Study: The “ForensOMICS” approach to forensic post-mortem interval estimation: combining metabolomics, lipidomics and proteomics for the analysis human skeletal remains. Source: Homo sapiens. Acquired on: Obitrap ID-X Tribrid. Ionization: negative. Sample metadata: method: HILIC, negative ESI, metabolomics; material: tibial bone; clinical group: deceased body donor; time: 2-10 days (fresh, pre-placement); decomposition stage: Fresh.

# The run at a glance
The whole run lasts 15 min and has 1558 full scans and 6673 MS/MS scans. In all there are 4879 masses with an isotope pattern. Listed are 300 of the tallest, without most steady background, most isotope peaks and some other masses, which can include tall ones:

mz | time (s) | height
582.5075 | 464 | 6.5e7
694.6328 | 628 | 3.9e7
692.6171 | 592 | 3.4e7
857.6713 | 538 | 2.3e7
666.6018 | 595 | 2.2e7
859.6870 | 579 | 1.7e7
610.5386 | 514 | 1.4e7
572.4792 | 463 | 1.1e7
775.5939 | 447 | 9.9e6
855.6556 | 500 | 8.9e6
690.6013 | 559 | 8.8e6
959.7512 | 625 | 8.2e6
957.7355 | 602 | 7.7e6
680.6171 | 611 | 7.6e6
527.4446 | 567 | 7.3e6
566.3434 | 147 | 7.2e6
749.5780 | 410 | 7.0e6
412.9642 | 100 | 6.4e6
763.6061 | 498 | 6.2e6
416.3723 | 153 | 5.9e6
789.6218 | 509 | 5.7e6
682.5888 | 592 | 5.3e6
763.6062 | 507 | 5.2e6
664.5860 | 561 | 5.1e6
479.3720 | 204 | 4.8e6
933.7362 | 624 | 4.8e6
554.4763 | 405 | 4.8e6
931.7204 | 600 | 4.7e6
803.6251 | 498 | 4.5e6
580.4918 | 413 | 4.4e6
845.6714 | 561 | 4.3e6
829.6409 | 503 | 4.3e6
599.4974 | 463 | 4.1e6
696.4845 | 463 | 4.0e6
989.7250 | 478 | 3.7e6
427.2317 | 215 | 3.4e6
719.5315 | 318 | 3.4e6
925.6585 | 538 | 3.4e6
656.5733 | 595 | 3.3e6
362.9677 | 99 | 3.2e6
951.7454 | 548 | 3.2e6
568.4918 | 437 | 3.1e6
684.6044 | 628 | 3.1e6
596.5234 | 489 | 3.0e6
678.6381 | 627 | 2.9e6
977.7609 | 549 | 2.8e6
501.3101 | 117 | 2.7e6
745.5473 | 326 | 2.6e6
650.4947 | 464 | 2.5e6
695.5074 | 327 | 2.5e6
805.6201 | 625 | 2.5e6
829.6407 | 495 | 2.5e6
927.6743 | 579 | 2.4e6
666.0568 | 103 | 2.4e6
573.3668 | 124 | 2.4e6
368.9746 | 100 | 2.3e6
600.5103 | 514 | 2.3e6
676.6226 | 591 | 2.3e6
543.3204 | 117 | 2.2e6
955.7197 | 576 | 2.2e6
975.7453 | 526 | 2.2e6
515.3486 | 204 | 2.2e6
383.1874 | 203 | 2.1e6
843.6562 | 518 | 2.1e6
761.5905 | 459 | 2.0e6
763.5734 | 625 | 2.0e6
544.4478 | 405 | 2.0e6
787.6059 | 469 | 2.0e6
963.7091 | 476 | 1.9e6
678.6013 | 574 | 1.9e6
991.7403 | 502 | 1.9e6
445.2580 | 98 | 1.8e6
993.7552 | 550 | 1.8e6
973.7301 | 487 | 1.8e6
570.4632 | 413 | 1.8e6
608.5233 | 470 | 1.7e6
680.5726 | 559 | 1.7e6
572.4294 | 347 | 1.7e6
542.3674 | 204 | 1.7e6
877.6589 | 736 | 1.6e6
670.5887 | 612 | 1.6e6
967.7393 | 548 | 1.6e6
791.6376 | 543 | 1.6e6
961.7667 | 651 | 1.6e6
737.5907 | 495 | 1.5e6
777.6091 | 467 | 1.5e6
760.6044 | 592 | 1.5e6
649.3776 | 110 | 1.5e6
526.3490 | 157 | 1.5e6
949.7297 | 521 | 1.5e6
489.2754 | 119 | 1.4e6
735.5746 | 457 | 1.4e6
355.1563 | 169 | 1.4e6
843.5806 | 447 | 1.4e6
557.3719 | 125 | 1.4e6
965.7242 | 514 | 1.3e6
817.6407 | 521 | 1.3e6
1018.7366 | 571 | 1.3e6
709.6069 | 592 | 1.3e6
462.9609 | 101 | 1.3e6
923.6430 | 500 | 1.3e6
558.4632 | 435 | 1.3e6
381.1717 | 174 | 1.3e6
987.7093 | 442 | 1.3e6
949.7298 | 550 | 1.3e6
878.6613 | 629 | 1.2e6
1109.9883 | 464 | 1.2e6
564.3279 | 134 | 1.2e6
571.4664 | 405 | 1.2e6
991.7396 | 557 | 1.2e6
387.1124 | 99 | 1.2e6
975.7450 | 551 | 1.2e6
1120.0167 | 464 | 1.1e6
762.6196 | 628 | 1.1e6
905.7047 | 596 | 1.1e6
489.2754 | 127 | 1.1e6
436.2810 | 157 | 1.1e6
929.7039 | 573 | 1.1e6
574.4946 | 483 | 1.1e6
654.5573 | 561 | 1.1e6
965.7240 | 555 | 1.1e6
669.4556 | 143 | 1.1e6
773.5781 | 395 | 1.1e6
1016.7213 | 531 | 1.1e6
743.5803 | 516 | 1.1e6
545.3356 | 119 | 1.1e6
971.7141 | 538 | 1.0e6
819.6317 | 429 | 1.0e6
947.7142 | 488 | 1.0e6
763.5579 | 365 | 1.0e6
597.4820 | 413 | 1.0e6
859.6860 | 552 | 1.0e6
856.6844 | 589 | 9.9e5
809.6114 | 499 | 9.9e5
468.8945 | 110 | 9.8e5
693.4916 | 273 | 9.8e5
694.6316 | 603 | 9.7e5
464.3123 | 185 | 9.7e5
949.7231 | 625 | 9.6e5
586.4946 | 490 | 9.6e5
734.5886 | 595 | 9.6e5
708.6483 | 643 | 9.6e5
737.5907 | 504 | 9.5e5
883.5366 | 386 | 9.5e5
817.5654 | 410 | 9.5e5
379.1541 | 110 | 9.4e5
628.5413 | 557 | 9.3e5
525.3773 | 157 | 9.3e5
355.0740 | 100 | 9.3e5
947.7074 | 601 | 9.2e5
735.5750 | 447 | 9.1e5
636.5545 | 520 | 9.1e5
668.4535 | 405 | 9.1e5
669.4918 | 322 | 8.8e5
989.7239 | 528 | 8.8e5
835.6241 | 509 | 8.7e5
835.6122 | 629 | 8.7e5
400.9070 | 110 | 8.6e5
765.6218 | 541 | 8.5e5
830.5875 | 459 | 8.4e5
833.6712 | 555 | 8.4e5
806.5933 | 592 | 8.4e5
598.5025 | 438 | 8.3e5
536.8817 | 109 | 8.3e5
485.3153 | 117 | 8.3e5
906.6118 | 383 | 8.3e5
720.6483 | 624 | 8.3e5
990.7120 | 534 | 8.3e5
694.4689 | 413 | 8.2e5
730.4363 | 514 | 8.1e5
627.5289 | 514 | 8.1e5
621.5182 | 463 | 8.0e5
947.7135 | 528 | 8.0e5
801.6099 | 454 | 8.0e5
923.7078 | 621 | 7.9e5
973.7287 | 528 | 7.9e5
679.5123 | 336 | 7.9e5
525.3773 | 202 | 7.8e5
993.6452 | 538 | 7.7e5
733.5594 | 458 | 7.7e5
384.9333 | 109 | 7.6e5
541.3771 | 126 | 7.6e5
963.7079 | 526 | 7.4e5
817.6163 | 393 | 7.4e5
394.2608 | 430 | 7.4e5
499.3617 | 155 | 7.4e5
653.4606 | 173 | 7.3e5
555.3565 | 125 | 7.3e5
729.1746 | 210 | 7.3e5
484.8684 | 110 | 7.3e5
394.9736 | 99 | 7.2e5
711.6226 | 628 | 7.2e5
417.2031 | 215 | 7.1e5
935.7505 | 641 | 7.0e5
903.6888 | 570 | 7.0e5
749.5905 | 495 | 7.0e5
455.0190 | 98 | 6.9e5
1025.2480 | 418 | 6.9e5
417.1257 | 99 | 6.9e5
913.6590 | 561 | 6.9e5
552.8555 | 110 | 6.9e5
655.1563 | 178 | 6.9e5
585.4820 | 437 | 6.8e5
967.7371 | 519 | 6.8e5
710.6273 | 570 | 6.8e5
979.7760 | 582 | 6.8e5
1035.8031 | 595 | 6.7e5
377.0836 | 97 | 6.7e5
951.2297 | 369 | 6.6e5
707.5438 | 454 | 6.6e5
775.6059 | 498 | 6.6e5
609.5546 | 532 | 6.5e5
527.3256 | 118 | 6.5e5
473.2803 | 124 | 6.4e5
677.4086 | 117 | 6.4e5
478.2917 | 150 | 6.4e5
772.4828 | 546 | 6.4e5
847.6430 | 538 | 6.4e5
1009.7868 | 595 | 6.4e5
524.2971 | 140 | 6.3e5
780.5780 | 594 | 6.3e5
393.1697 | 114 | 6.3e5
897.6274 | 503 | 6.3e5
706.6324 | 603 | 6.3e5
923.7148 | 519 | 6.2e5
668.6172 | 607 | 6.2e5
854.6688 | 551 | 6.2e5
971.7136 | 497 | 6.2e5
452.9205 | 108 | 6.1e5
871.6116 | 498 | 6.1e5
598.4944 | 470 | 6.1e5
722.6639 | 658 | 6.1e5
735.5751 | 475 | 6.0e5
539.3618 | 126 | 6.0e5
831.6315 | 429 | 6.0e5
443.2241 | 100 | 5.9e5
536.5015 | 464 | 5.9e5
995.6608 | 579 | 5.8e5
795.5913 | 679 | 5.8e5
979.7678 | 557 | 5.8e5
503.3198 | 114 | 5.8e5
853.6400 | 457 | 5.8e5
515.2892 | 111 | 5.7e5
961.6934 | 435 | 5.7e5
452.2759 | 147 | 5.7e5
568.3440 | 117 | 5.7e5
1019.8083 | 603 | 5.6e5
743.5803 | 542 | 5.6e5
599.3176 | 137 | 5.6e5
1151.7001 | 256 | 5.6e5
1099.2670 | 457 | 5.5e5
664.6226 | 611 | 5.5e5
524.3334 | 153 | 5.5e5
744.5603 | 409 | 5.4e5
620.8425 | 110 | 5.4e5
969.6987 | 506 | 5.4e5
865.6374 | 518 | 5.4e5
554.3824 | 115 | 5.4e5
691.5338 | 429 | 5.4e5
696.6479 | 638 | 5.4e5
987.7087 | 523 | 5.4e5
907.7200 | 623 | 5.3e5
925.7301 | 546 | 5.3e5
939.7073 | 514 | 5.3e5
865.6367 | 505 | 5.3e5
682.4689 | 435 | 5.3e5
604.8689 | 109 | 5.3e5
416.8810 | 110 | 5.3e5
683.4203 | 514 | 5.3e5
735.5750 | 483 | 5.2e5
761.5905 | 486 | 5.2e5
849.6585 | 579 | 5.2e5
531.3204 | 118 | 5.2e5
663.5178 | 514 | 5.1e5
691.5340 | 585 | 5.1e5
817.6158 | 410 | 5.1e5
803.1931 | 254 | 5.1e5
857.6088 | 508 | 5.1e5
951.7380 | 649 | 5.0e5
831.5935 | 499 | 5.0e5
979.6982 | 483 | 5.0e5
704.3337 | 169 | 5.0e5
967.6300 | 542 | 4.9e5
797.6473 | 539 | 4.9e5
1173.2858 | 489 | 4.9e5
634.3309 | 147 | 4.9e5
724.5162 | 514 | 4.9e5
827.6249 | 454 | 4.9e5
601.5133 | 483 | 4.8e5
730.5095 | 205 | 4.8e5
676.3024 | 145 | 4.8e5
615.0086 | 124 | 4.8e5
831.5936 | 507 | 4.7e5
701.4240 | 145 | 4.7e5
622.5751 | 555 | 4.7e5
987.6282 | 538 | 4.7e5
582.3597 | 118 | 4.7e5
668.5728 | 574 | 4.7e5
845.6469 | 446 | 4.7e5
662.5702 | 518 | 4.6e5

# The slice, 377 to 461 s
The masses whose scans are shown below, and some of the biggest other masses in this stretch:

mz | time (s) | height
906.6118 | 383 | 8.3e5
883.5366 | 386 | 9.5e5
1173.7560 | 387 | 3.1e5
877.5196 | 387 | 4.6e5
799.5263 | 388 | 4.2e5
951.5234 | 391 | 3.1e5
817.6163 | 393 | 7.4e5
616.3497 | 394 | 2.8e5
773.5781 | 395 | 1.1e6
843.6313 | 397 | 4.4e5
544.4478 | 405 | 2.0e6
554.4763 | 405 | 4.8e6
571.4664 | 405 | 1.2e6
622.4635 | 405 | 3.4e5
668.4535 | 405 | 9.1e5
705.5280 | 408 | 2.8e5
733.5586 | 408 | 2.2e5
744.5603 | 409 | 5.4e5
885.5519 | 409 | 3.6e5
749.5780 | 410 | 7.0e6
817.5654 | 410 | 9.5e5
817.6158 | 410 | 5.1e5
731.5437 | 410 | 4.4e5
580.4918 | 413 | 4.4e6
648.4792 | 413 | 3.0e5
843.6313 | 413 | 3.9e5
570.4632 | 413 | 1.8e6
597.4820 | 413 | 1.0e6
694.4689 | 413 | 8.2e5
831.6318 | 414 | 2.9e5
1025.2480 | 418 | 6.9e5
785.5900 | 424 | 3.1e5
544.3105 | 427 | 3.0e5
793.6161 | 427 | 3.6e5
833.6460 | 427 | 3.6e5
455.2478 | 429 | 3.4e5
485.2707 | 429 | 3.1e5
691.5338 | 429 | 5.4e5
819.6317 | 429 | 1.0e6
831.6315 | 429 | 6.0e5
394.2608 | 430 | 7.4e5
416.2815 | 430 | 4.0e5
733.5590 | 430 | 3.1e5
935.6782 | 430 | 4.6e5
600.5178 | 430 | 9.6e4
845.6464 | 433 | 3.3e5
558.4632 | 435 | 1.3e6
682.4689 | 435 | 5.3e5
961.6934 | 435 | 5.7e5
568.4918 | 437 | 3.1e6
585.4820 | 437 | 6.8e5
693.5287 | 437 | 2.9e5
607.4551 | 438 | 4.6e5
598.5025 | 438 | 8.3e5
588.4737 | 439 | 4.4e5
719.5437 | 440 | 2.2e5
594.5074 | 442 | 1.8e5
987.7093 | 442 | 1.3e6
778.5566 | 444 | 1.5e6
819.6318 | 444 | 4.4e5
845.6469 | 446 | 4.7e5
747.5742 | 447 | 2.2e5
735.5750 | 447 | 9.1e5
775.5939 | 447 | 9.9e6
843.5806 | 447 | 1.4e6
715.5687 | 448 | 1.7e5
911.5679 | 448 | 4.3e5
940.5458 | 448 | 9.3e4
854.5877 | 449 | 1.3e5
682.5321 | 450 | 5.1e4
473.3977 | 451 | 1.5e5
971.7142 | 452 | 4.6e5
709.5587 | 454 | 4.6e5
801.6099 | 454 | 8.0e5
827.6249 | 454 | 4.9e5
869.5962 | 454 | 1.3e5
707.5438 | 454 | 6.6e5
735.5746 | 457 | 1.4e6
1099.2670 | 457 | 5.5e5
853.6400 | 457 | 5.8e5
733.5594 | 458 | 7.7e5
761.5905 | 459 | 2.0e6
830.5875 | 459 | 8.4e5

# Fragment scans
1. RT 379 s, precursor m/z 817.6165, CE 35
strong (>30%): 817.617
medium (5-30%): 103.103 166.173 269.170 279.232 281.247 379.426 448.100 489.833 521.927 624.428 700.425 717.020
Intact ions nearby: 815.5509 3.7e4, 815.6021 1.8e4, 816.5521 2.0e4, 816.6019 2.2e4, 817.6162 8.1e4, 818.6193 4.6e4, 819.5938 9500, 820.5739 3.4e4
Best ion formula, uncertain: C49H85O9-. A better scan would help confirm this.

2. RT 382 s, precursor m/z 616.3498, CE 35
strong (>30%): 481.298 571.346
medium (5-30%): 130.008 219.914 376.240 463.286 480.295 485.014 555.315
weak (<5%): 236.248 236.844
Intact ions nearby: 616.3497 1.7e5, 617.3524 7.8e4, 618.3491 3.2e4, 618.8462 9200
Ranked ion formulas (unconfirmed): C34H50NO9- 0.27.

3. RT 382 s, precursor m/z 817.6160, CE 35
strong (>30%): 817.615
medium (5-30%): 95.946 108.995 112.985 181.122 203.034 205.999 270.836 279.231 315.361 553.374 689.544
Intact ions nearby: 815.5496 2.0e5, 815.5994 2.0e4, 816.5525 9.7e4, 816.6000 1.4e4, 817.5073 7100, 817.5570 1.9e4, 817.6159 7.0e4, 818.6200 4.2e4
Best ion formula, uncertain: C49H85O9-. A better scan would help confirm this. Confidence 0.87.
Peak assignments: 817.615 precursor | 689.544 C46H73O4- | 553.374 C31H53O8- | 279.231 C18H31O2- | 203.034 C11H7O4- | 181.122 C11H17O2-

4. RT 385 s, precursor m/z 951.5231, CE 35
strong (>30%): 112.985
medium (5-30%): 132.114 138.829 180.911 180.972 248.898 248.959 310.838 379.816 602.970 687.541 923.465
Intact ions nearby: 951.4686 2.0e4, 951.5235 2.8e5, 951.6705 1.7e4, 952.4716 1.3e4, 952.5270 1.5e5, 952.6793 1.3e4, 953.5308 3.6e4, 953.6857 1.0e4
A weak lead: PI 38:5, C47H81O13P, [M-H+HCOONa]-. Another ion of the same compound would help confirm this. Confidence 0.66.
Peak assignments: 112.985 C2H2NaO4-

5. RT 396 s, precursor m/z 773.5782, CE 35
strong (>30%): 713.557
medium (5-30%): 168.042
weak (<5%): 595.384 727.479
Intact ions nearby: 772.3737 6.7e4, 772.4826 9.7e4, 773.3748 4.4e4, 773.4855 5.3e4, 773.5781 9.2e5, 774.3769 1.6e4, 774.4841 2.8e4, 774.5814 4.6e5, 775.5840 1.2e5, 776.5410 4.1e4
sphingomyelin; SM 36:2;O2; C41H81N2O6P; [M+HCOO]-.
Peak assignments: 713.557 C40H78N2O6P- (C2H4O2 lost) | 168.042 C4H11NO4P-

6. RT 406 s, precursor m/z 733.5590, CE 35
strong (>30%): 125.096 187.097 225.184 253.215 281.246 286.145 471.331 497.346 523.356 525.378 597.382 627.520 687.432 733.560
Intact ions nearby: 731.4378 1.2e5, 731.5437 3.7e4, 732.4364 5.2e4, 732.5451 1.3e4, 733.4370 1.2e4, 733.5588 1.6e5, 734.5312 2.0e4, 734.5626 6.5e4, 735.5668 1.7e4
Best ion formula, uncertain: C44H77O8-. A better scan would help confirm this. Confidence 0.71.
Peak assignments: 733.560 precursor | 627.520 C37H71O7- | 525.378 C30H53O7- | 497.346 C28H49O7- | 471.331 C26H47O7- | 281.246 C18H33O2- | 253.215 C16H29O2- | 225.184 C14H25O2- | 187.097 C9H15O4- | 125.096 C8H13O-

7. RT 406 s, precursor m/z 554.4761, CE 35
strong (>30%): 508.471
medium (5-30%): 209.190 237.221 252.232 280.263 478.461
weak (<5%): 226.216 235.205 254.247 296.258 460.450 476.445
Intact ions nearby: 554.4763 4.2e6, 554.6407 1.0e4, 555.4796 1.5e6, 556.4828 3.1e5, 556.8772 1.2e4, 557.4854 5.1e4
Ion formula C33H64NO5-; adduct and structure open. Confidence 1.00. Likely class: Sphingolipids.
Peak assignments: 508.471 C32H62NO3- (CH2O2 lost) | 478.461 C31H60NO2- (C2H4O3 lost) | 280.263 C18H34NO- | 252.232 C16H30NO- | 237.221 C16H29O- | 209.190 C14H25O-

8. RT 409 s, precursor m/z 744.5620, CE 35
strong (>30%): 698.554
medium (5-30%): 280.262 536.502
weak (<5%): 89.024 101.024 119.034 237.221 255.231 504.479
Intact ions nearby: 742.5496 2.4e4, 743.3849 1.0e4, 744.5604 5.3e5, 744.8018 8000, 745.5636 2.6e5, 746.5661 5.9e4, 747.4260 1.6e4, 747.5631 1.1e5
Ion formula C41H78NO10-; adduct and structure open. Confidence 0.99. Likely class: Sphingolipids.
Peak assignments: 698.554 C40H76NO8- (CH2O2 lost) | 536.502 C34H66NO3- | 280.262 C18H34NO-

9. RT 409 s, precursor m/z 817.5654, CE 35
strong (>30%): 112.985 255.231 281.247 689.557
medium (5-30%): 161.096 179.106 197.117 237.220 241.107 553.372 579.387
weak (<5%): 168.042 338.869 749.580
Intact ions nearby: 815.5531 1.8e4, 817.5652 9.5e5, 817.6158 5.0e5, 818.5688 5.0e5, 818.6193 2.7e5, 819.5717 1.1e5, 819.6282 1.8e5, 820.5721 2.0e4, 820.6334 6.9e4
Ion formula C41H83N2NaO10P-; adduct and structure open. Another ion of the same compound would help confirm this. Confidence 0.90.
Peak assignments: 255.231 C16H31O2- | 161.096 C11H13O- | 112.985 C2H2NaO4-

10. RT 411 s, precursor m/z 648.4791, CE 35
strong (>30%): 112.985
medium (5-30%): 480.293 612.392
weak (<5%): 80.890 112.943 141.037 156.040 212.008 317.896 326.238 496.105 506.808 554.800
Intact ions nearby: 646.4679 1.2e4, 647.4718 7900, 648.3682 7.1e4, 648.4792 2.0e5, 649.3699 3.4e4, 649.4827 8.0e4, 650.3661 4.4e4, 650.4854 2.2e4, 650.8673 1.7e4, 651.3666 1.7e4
Ion formula C36H67NNaO7-; adduct and structure open. Another ion of the same compound would help confirm this. Confidence 0.96.
Peak assignments: 480.293 C24H43NNaO7- | 112.985 C2H2NaO4-

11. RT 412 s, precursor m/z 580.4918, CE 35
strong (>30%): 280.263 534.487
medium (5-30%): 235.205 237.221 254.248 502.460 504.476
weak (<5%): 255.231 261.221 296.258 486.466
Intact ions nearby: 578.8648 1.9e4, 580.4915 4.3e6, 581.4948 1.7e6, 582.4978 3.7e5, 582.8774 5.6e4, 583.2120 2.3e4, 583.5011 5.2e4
Ion formula C35H66NO5-; adduct and structure open. Confidence 1.00. Likely class: Fatty Acyls.
Peak assignments: 534.487 C34H64NO3- (CH2O2 lost) | 504.476 C33H62NO2- (C2H4O3 lost) | 502.460 C33H60NO2- (C2H6O3 lost) | 280.263 C18H34NO- | 261.221 C18H29O- | 254.248 C16H32NO- | 237.221 C16H29O- | 235.205 C16H27O-

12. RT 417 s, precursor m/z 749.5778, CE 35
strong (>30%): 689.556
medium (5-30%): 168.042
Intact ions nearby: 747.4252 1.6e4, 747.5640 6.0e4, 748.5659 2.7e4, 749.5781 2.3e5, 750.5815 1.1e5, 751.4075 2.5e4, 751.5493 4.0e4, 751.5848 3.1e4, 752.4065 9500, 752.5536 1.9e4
Fragments are those of a sphingomyelin. Mass fits SM 34:0;O2, C39H81N2O6P, as [M+HCOO]-.
Peak assignments: 689.556 C38H78N2O6P- (C2H4O2 lost) | 168.042 C4H11NO4P-

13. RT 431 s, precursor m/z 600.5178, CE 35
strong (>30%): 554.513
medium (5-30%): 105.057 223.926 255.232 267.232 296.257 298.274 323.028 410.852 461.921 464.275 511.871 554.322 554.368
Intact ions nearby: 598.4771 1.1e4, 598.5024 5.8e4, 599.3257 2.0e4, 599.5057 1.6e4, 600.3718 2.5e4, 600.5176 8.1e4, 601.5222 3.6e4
Ion formula C35H70NO6-; adduct and structure open. Confidence 1.00. Likely class: Sphingolipids.
Peak assignments: 554.513 C34H68NO4- (CH2O2 lost) | 298.274 C18H36NO2- | 296.257 C18H34NO2- | 267.232 C17H31O2- | 255.232 C16H31O2-

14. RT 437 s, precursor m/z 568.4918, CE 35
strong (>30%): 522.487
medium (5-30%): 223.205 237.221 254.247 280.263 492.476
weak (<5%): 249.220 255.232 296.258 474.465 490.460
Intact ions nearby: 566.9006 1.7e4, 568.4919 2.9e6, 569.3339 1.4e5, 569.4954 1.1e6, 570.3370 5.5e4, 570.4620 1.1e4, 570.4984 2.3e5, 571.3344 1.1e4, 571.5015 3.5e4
Ion formula C34H66NO5-; adduct and structure open. Confidence 1.00. Likely class: Sphingolipids.
Peak assignments: 522.487 C33H64NO3- (CH2O2 lost) | 492.476 C32H62NO2- (C2H4O3 lost) | 490.460 C32H60NO2- (C2H6O3 lost) | 296.258 C18H34NO2- | 280.263 C18H34NO- | 254.247 C16H32NO- | 237.221 C16H29O- | 223.205 C15H27O-

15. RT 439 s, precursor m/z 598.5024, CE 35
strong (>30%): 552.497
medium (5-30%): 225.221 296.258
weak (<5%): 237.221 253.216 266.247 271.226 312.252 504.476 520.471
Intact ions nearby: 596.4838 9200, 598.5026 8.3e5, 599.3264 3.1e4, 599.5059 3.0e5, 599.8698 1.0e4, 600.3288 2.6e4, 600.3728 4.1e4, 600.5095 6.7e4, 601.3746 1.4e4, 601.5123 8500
Ion formula C35H68NO6-; adduct and structure open. Confidence 1.00. Likely class: Sphingolipids.
Peak assignments: 552.497 C34H66NO4- (CH2O2 lost) | 504.476 C33H62NO2- (C2H6O4 lost) | 296.258 C18H34NO2- | 271.226 C16H31O3- | 225.221 C15H29O-

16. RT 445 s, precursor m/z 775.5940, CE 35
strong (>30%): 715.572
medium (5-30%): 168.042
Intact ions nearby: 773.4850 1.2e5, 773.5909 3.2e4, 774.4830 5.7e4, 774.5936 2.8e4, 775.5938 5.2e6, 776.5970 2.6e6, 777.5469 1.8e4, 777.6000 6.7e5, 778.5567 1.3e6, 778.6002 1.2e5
Lipid SM 36:1;O2 (C41H83N2O6P, [M+HCOO]-); chains and positions are not fixed. Confidence 0.96.
Peak assignments: 715.572 C40H80N2O6P- (C2H4O2 lost) | 168.042 C4H11NO4P-

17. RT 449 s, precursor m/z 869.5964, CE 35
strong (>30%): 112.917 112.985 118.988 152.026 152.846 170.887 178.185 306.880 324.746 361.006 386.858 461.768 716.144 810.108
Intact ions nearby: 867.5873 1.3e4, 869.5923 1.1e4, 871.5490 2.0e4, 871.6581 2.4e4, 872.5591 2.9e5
Best ion formula, uncertain: C45H87N2NaO10P-. Another ion of the same compound would help confirm this. Some main peaks are unassigned, so the spectrum may be mixed.

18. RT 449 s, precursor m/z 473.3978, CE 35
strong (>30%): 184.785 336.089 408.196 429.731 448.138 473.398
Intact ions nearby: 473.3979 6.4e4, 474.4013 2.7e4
Best ion formula, uncertain: C31H53O3-. Another ion of the same compound would help confirm this. Some main peaks are unassigned, so the spectrum may be mixed.

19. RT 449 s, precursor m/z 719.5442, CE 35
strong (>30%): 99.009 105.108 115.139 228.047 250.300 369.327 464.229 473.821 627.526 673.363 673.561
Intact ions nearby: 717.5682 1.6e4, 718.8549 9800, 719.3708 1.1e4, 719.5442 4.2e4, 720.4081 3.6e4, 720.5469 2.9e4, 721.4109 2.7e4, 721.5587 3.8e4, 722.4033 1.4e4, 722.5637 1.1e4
Best ion formula, uncertain: C43H75O8-. A better scan would help confirm this. Some main peaks are unassigned, so the spectrum may be mixed.

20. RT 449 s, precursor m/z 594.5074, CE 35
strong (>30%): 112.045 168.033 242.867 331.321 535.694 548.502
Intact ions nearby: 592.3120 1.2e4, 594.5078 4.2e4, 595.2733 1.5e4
Best ion formula, uncertain: C36H68NO5-. Some main peaks are unassigned, so the spectrum may be mixed.

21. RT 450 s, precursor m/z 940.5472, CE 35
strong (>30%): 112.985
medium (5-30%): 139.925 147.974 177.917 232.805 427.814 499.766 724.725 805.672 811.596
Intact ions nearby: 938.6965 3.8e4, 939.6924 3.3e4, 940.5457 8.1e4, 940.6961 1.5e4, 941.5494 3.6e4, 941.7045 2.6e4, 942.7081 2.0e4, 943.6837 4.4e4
Best ion formula, uncertain: C52H78NO14-. A better scan would help confirm this. Some main peaks are unassigned, so the spectrum may be mixed.

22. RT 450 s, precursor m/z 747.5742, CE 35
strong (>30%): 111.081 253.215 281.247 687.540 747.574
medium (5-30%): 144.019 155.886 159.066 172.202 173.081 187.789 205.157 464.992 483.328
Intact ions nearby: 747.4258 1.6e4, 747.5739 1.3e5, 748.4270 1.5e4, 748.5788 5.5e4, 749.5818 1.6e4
Best ion formula, uncertain: C45H79O8-. Confidence 0.87. Likely class: Glycerolipids. A better scan would help confirm this.
Peak assignments: 747.574 precursor | 483.328 C27H47O7- | 281.247 C18H33O2- | 253.215 C16H29O2- | 173.081 C8H13O4- | 159.066 C7H11O4- | 111.081 C7H11O-

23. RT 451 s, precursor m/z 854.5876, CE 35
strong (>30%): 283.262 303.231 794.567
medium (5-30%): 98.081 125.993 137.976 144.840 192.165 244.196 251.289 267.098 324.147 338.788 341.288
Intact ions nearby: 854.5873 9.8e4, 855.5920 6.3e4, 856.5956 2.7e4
Level 3: PC 18:0_20:4 | C46H84NO8P | [M+HCOO]-. Double-bond positions are not determined.
Peak assignments: 794.567 C45H81NO8P- (C2H4O2 lost) | 324.147 C16H22NO6- | 303.231 C20H31O2- | 283.262 C18H35O2- | 267.098 C10H20O6P-

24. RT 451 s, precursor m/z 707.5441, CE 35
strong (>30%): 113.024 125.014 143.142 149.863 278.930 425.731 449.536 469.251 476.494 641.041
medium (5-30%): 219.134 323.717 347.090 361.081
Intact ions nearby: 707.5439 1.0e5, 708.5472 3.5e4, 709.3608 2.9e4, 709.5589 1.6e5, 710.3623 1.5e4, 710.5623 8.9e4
Ion formula C42H75O8-; adduct and structure open. A better scan would help confirm this. Some main peaks are unassigned, so the spectrum may be mixed.

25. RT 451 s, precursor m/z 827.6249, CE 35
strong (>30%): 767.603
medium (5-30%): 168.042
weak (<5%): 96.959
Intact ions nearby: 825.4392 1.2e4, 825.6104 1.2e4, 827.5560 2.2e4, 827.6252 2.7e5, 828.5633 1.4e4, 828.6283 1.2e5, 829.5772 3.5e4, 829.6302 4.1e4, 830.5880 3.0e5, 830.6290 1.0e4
sphingomyelin; SM 40:3;O2; C45H87N2O6P; [M+HCOO]-.
Peak assignments: 767.603 C44H84N2O6P- (C2H4O2 lost) | 168.042 C4H11NO4P-

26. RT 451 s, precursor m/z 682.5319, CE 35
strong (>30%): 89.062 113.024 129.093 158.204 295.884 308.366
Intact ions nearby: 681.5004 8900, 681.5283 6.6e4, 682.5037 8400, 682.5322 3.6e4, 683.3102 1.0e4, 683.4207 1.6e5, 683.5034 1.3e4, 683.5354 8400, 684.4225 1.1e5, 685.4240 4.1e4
Likely inorganic or metal-containing ion. A better scan would help confirm this. Confidence 0.78.

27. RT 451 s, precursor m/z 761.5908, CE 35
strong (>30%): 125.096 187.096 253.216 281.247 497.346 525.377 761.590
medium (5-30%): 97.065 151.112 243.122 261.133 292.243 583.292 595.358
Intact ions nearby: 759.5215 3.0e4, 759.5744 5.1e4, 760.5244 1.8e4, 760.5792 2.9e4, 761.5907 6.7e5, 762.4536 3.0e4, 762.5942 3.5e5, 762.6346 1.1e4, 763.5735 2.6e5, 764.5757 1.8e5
Best ion formula, uncertain: C46H81O8-.
Peak assignments: 761.590 precursor | 525.377 C30H53O7- | 497.346 C28H49O7- | 281.247 C18H33O2- | 261.133 C12H21O6- | 253.216 C16H29O2- | 243.122 C12H19O5- | 187.096 C9H15O4- | 151.112 C10H15O- | 125.096 C8H13O- | 97.065 C6H9O-

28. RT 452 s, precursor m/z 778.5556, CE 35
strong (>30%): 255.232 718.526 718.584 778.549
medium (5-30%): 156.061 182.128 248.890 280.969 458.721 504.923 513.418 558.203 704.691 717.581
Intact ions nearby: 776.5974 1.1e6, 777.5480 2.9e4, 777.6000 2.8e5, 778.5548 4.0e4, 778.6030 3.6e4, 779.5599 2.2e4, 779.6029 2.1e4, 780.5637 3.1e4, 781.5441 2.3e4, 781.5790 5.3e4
Best ion formula, uncertain: C41H81NO10P-.

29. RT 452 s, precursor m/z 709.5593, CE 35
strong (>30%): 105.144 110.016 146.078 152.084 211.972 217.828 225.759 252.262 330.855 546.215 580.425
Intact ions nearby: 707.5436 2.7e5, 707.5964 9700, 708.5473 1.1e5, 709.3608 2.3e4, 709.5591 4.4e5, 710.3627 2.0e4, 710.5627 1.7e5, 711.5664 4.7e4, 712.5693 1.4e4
Best ion formula, uncertain: C42H75O8-. The selected precursor is its M+2 isotope peak.

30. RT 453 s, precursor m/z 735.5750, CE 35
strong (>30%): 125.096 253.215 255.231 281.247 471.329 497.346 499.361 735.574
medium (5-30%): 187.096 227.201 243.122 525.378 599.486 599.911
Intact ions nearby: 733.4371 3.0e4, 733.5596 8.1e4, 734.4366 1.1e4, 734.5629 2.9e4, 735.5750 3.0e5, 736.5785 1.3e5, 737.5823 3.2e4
Likely formula C44H80O8 ([M-H]-, ion C44H79O8-). Confidence 0.96. Likely class: Glycerolipids.
Peak assignments: 735.574 precursor | 599.486 C35H67O7- | 525.378 C30H53O7- | 499.361 C28H51O7- | 497.346 C28H49O7- | 471.329 C26H47O7- | 281.247 C18H33O2- | 255.231 C16H31O2- | 253.215 C16H29O2- | 243.122 C12H19O5- | 227.201 C14H27O2- | 187.096 C9H15O4- | 125.096 C8H13O-

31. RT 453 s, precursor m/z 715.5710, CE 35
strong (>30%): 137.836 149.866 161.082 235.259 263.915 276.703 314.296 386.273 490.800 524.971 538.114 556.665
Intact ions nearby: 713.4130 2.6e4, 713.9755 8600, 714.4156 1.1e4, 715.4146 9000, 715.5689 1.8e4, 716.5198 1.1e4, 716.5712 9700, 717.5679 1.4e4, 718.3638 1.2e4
Ion formula C40H80N2O6P-; adduct and structure open. Another ion of the same compound would help confirm this. Some main peaks are unassigned, so the spectrum may be mixed.

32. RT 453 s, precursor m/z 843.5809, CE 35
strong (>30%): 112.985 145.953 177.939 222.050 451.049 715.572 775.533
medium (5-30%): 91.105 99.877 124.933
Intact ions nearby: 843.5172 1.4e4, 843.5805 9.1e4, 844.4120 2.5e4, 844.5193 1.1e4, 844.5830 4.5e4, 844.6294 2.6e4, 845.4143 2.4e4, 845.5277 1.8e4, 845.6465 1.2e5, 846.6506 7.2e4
Comes out with scan 16, and the two masses fit one molecule, C41H83N2O6P, as [M+HCOO]- there and [M+HCOO+HCOONa]- here. That would make the ion C43H85N2NaO10P-.
Peak assignments: 222.050 C5H14NNaO5P- | 112.985 C2H2NaO4-

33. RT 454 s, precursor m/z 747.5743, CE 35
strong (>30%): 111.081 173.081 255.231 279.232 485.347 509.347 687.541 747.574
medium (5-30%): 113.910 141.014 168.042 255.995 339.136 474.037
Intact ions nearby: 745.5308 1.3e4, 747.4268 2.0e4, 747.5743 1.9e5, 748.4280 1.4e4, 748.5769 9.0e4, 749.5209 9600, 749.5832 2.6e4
Best ion formula, uncertain: C45H79O8-. Confidence 0.87. Likely class: Glycerolipids. A better scan would help confirm this.
Peak assignments: 747.574 precursor | 509.347 C29H49O7- | 485.347 C27H49O7- | 279.232 C18H31O2- | 255.231 C16H31O2- | 173.081 C8H13O4- | 111.081 C7H11O-

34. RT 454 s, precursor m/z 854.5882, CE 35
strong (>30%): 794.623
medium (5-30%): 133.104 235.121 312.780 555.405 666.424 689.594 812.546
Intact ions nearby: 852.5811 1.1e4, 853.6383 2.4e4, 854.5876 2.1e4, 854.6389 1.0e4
Best ion formula, uncertain: C47H85NO10P-.

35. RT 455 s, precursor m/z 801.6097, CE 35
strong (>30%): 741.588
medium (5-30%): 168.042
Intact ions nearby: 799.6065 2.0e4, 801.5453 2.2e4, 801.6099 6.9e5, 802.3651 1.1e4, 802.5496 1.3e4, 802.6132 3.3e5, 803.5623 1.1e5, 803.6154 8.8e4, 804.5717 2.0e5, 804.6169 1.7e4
Likely formula C43H85N2O6P ([M+HCOO]-, ion C44H86N2O8P-). Confidence 0.99. Likely class: Sphingolipids.
Peak assignments: 741.588 C42H82N2O6P- (C2H4O2 lost) | 168.042 C4H11NO4P-

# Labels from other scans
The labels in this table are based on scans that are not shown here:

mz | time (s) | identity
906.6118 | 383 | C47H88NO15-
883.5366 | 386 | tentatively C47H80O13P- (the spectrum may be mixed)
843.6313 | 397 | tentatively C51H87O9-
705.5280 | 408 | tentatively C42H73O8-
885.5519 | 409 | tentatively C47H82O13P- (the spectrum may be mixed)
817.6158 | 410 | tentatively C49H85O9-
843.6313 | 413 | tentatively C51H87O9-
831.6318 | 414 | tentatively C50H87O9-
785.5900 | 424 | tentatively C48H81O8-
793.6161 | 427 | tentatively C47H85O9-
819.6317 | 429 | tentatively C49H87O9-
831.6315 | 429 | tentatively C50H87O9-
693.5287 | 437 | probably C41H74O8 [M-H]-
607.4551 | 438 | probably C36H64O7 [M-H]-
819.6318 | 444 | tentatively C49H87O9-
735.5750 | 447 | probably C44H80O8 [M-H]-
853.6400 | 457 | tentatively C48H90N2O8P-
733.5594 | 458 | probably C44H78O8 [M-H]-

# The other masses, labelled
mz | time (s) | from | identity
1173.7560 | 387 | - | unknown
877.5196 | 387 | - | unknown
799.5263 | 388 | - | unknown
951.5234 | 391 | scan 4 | tentatively PI 38:5, C47H81O13P [M-H+HCOONa]-
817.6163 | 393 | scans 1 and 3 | tentatively C49H85O9-
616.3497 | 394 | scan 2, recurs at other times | unknown (perhaps background, or a peak's tail)
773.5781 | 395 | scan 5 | SM 36:2;O2, C41H81N2O6P [M+HCOO]-
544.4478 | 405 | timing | probably [M+Cl]- of the molecule that gives 554.4763 (C32H63NO3)
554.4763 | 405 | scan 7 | C33H64NO5-, which with 544.4478, 571.4664 and 622.4635 fits [M+HCOO]- of C32H63NO3
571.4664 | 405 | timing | probably [M+NO3]- of the molecule that gives 554.4763 (C32H63NO3)
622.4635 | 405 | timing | probably [M+HCOO+HCOONa]- of the molecule that gives 554.4763 (C32H63NO3)
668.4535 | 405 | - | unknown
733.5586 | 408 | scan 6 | tentatively C44H77O8-
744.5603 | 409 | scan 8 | C41H78NO10-
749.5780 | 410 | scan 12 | SM 34:0;O2, C39H81N2O6P [M+HCOO]-
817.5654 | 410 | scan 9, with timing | probably [M+HCOO+HCOONa]- of the molecule that gives 749.5780 (SM 34:0;O2)
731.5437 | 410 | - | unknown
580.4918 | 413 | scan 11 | C35H66NO5-, which with 570.4632, 597.4820 and 648.4792 fits [M+HCOO]- of C34H65NO3
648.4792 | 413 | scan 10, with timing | probably [M+HCOO+HCOONa]- of the molecule that gives 580.4918 (C34H65NO3)
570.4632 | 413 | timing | probably [M+Cl]- of the molecule that gives 580.4918 (C34H65NO3)
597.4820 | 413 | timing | probably [M+NO3]- of the molecule that gives 580.4918 (C34H65NO3)
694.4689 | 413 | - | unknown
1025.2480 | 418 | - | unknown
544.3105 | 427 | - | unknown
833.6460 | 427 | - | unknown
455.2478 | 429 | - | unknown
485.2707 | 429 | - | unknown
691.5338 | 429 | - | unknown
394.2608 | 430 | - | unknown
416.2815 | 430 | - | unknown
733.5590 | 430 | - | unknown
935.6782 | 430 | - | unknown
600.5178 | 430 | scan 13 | C35H70NO6-
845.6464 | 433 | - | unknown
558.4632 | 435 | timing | probably [M+Cl]- of the molecule that gives 568.4918 (C33H65NO3)
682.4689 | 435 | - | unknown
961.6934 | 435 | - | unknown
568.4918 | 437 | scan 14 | C34H66NO5-, which with 558.4632 and 585.4820 fits [M+HCOO]- of C33H65NO3
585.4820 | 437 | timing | probably [M+NO3]- of the molecule that gives 568.4918 (C33H65NO3)
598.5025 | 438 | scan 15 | C35H68NO6-
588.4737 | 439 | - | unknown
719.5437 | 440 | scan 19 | tentatively C43H75O8- (the spectrum may be mixed)
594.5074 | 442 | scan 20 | tentatively C36H68NO5- (the spectrum may be mixed)
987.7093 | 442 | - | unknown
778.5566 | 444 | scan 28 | tentatively C41H81NO10P-
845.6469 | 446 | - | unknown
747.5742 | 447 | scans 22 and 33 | tentatively C45H79O8-
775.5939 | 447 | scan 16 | SM 36:1;O2, C41H83N2O6P [M+HCOO]-
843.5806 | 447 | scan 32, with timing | probably [M+HCOO+HCOONa]- of the molecule that gives 775.5939 (SM 36:1;O2)
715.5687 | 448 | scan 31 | probably C40H80N2O6P- (the spectrum may be mixed)
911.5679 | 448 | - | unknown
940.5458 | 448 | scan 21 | tentatively C52H78NO14- (the spectrum may be mixed)
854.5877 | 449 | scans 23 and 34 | PC 18:0_20:4, C46H84NO8P [M+HCOO]-
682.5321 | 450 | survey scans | probably an isotope peak of 681.5285
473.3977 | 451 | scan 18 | tentatively C31H53O3- (the spectrum may be mixed)
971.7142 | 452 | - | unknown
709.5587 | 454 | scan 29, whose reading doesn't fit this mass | unknown
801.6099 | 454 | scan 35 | probably C43H85N2O6P [M+HCOO]-
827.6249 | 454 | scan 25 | SM 40:3;O2, C45H87N2O6P [M+HCOO]-
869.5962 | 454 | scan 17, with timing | probably [M+HCOO+HCOONa]- of the molecule that gives 801.6099 (C43H85N2O6P)
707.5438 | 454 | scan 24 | probably C42H75O8- (the spectrum may be mixed)
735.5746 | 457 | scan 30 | probably C44H80O8 [M-H]-
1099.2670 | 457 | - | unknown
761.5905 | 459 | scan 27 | tentatively C46H81O8-
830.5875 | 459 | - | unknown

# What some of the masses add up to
- At 405 s, 4 masses probably come from one molecule, C32H63NO3: 554.4763 [M+HCOO]-, 544.4478 [M+Cl]-, 571.4664 [M+NO3]- and 622.4635 [M+HCOO+HCOONa]-.
- At 410 s, 2 masses probably come from one molecule, SM 34:0;O2 (C39H81N2O6P): 749.5780 [M+HCOO]- and 817.5654 [M+HCOO+HCOONa]-.
- At 413 s, 4 masses probably come from one molecule, C34H65NO3: 580.4918 [M+HCOO]-, 570.4632 [M+Cl]-, 597.4820 [M+NO3]- and 648.4792 [M+HCOO+HCOONa]-.
- At 437 s, 3 masses probably come from one molecule, C33H65NO3: 568.4918 [M+HCOO]-, 558.4632 [M+Cl]- and 585.4820 [M+NO3]-.
- At 447 s, 2 masses probably come from one molecule, SM 36:1;O2 (C41H83N2O6P): 775.5939 [M+HCOO]- and 843.5806 [M+HCOO+HCOONa]-.
- At 454 s, 2 masses probably come from one molecule, C43H85N2O6P: 801.6099 [M+HCOO]- and 869.5962 [M+HCOO+HCOONa]-.